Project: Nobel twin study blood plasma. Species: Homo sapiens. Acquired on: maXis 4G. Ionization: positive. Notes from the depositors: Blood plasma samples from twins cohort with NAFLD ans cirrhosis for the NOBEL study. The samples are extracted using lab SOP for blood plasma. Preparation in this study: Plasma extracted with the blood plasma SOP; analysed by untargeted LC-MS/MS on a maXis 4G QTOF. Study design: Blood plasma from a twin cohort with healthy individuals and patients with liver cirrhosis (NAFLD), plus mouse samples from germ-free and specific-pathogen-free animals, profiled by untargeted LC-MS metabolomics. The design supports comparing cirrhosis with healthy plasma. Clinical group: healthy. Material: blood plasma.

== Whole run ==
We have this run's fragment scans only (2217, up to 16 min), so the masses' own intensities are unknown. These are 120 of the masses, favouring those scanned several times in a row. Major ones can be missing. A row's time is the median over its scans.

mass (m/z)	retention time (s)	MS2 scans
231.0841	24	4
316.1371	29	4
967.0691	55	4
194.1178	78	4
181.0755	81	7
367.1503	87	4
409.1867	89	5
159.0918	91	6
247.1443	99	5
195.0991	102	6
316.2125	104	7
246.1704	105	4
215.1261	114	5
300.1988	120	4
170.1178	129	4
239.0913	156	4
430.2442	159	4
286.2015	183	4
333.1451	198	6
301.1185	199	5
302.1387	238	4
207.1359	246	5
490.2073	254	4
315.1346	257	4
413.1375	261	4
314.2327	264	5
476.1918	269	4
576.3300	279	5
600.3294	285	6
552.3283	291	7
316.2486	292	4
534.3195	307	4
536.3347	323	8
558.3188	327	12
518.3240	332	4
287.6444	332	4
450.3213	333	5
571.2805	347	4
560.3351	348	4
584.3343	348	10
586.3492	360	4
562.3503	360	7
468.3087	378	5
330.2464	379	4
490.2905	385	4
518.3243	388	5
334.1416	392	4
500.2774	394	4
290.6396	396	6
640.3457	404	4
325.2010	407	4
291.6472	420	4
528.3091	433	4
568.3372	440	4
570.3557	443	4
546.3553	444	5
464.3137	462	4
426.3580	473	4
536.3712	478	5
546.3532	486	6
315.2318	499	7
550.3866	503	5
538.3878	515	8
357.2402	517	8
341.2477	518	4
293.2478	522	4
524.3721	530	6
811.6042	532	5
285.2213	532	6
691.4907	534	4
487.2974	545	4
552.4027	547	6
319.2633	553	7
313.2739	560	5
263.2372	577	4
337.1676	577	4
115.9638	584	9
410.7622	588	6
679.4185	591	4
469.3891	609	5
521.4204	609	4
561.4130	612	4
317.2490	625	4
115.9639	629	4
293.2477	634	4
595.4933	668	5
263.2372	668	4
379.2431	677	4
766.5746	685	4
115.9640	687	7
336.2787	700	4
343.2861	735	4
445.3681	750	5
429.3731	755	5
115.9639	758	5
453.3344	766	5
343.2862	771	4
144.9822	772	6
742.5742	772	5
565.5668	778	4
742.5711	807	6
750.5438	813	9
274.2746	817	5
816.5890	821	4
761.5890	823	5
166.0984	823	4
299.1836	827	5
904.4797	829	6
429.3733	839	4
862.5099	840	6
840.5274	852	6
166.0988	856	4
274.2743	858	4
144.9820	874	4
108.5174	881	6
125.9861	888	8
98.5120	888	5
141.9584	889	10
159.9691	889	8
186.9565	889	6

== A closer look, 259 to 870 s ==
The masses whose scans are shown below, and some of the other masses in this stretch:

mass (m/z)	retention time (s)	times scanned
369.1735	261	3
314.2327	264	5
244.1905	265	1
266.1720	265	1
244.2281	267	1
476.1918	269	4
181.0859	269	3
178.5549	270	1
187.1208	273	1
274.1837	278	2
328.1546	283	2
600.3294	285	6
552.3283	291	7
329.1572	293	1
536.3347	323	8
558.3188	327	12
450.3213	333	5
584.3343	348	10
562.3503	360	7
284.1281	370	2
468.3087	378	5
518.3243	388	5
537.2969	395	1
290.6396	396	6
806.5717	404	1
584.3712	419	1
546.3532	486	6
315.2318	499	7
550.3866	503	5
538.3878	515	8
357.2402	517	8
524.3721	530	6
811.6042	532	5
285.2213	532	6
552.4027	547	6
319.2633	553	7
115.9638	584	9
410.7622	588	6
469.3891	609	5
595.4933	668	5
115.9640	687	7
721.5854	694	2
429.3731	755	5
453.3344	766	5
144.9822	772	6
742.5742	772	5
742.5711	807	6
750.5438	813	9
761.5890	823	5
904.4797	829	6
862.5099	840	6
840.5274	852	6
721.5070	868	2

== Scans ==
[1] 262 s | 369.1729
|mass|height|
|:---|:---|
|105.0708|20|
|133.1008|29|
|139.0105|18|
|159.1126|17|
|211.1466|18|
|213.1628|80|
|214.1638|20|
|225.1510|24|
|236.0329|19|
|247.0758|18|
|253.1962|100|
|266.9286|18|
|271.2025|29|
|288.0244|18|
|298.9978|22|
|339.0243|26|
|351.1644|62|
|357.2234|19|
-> Composition C19H29O5S+; not identified further. Much of the strong signal is not assigned to this ion.

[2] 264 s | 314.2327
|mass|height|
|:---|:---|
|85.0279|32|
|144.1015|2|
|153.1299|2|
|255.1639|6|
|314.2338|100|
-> Composition C17H32NO4+; not identified further. This scan alone may not settle the call.
Annotated peaks: 314.2338 C17H32NO4+ (precursor); 144.1015 C7H14NO2+; 85.0279 C4H5O2+

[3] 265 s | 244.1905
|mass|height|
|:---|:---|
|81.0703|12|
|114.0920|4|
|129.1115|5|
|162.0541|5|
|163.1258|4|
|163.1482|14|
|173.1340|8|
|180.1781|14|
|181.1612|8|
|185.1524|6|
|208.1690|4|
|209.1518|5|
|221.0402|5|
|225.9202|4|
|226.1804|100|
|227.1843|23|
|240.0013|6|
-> [M+H]+ of C13H25NO3; a weak lead is N-Undecanoylglycine, CCCCCCCCCCC(=O)NCC(=O)O or something close to it. This scan alone may not settle the call.
Annotated peaks: 226.1804 C13H24NO2+ (H2O lost); 208.1690 C13H22NO+ (2 H2O lost); 185.1524 C11H21O2+ (C2H5NO lost); 163.1482 C12H19+; 114.0920 C6H12NO+; 81.0703 C6H9+
Possible structures for C13H25NO3 [M+H]+ (probability): N-Undecanoylglycine, CCCCCCCCCCC(=O)NCC(=O)O (40%); something else (60%)

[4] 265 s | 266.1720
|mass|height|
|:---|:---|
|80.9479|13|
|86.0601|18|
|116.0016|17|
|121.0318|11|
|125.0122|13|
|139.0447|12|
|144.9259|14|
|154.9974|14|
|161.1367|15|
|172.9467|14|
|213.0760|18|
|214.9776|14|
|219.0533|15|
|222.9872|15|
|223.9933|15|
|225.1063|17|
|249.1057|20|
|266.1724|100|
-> Elutes with scan 3, and together they fit one molecule, C13H25NO3, as [M+H]+ there and [M+Na]+ here. So this ion is probably C13H25NNaO3+.

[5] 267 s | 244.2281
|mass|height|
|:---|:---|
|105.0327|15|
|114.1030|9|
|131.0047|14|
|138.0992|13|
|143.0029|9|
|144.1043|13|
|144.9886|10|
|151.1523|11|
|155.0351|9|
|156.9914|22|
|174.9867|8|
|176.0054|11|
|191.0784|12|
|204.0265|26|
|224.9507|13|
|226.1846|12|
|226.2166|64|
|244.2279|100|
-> Tentative composition C14H30NO2+. This scan alone may not settle the call.

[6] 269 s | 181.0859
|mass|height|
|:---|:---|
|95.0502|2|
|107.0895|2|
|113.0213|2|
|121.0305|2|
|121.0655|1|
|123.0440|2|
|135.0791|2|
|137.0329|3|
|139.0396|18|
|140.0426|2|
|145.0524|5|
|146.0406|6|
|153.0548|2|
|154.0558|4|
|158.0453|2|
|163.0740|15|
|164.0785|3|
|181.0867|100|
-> Composition C10H13O3+; not identified further.

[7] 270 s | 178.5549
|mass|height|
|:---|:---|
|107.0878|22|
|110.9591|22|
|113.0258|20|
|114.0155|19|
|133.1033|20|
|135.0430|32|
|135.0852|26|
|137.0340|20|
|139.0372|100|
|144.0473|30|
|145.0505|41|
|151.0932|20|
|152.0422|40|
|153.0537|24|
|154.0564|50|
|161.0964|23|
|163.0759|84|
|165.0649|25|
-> Unassigned.

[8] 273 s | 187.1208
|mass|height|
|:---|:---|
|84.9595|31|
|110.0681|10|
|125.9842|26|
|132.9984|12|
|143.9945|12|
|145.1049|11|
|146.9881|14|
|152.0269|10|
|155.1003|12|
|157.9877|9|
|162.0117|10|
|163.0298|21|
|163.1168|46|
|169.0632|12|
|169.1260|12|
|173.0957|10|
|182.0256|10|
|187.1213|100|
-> Composition C10H16N2Na+; not identified further. Another ion of the same compound would help confirm this. Much of the strong signal is not assigned to this ion.

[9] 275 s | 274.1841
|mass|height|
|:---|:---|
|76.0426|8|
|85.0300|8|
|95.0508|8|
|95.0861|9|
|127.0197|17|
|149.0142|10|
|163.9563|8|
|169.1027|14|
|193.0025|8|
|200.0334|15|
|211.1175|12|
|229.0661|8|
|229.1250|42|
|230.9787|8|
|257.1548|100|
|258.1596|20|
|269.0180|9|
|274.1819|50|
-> Tentative composition C14H28NO2S+. This scan alone may not settle the call.

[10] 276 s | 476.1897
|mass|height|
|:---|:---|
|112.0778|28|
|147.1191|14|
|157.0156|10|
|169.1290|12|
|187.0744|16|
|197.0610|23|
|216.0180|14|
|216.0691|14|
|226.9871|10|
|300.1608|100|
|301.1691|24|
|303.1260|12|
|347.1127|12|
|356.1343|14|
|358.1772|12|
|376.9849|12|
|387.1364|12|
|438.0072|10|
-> Tentative composition C24H30NO9+. This scan alone may not settle the call.

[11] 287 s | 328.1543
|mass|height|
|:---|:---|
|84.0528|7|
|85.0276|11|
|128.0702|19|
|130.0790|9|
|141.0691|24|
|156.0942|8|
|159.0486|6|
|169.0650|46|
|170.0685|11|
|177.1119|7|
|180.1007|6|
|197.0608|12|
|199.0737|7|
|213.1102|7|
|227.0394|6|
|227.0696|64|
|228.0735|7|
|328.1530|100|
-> C19H22NO4+; most likely C19H21NO4 as [M+H]+. No structure assigned.
Annotated peaks: 328.1530 C19H22NO4+ (precursor); 227.0696 C14H11O3+; 180.1007 C10H14NO2+; 169.0650 C12H9O+; 141.0691 C11H9+; 128.0702 C6H10NO2+; 85.0276 C4H5O2+

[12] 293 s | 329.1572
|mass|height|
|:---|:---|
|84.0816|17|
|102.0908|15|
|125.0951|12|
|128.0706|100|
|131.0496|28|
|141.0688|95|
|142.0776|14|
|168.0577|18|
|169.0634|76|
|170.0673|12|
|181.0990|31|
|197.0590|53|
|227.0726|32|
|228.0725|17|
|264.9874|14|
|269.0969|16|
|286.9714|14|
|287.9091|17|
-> Small ions: 128.0706 C6H10NO2+, 102.0908 C5H12NO+.

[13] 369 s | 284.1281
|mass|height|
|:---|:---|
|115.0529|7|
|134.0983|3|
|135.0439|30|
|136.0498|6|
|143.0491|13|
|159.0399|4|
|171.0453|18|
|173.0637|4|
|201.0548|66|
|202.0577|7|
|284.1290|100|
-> Composition C17H18NO3+; not identified further. This scan alone may not settle the call.
Annotated peaks: 284.1290 C17H18NO3+ (precursor); 201.0548 C12H9O3+ (C5H9N lost); 143.0491 C10H7O+; 135.0439 C8H7O2+

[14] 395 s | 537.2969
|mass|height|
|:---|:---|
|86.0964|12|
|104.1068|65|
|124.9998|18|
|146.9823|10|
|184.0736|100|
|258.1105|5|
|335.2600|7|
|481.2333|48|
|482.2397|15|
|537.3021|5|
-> Losses from the precursor: C4H8 to 481.2333. Small ions: 104.1068 C5H14NO+, 86.0964 C5H12N+. Commonly read as 104.1068 (choline), though other structures fit.

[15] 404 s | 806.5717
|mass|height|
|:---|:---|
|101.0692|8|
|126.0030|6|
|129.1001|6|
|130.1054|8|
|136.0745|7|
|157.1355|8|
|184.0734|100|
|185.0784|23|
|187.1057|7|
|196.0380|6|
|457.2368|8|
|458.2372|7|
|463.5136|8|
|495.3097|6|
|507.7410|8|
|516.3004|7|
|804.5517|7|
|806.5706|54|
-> Likely the lipid PC 38:6 (C46H80NO8P, [M+H]+). This scan alone may not settle the call.
Annotated peaks: 806.5706 C46H81NO8P+ (precursor); 184.0734 C5H15NO4P+; 136.0745 C8H10NO+

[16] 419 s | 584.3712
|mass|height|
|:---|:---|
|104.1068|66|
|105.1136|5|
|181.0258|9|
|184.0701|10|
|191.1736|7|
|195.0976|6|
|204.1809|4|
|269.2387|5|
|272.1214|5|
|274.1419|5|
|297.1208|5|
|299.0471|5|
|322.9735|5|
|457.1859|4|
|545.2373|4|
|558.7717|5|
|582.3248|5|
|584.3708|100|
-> Small ions: 105.1136 C3H13N4+, 104.1068 C5H14NO+. Commonly read as 104.1068 (choline), though other structures fit.

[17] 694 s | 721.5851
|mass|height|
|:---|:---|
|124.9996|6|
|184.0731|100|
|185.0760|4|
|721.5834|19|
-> C39H82N2O7P+; most likely C39H81N2O7P as [M+H]+. No structure assigned. This scan alone may not settle the call.
Annotated peaks: 721.5834 C39H82N2O7P+ (precursor); 184.0731 C5H15NO4P+; 124.9996 C2H6O4P+

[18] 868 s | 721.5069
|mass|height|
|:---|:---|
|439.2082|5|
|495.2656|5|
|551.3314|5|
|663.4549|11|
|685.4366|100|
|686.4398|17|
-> Tentative composition C44H70N2O4P+. Another ion of the same compound would help confirm this. Much of the strong signal is not assigned to this ion.

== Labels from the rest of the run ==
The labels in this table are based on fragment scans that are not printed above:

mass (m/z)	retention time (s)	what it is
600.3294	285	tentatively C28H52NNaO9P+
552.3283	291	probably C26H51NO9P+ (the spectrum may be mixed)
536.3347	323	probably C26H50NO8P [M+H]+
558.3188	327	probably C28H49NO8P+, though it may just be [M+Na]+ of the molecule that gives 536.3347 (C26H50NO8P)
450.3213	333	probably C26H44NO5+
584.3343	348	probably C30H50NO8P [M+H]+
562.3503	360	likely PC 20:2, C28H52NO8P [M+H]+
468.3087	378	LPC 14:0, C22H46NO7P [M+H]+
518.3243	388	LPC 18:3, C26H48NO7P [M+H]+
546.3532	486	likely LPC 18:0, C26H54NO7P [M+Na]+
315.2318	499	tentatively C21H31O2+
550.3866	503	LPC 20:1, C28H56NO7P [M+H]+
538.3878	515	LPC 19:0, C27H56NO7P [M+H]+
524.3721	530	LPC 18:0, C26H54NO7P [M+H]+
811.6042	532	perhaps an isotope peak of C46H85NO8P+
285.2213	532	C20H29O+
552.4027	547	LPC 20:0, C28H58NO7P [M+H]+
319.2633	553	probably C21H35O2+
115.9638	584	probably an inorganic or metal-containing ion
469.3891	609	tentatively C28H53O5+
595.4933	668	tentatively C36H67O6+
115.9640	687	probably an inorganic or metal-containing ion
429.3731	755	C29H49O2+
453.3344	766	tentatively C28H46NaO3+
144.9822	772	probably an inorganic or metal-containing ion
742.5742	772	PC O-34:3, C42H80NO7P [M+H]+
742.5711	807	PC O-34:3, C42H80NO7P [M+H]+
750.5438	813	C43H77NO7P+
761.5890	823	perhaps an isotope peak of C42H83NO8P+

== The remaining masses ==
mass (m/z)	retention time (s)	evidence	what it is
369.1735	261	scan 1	probably C19H29O5S+ (the spectrum may be mixed)
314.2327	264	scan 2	probably C17H32NO4+
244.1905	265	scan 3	tentatively N-Undecanoylglycine or an isomer, C13H25NO3 [M+H]+
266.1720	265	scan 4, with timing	probably [M+Na]+ of the molecule that gives 244.1905 (tentatively N-Undecanoylglycine or an isomer)
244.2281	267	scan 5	tentatively C14H30NO2+
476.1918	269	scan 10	tentatively C24H30NO9+
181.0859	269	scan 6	probably C10H13O3+
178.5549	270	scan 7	unknown
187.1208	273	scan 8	probably C10H16N2Na+ (the spectrum may be mixed)
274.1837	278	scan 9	tentatively C14H28NO2S+
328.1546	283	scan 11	probably C19H21NO4 [M+H]+
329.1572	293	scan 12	unknown
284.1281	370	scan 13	probably C17H18NO3+
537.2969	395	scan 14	unknown
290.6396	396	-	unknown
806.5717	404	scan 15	likely PC 38:6, C46H80NO8P [M+H]+
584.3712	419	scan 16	unknown
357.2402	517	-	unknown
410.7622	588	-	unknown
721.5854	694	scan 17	probably C39H81N2O7P [M+H]+
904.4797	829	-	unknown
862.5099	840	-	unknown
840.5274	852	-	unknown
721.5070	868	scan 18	tentatively C44H70N2O4P+ (the spectrum may be mixed)

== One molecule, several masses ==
- At 265 s, 2 masses probably come from one molecule, tentatively N-Undecanoylglycine or an isomer (C13H25NO3): 244.1905 [M+H]+ and 266.1720 [M+Na]+.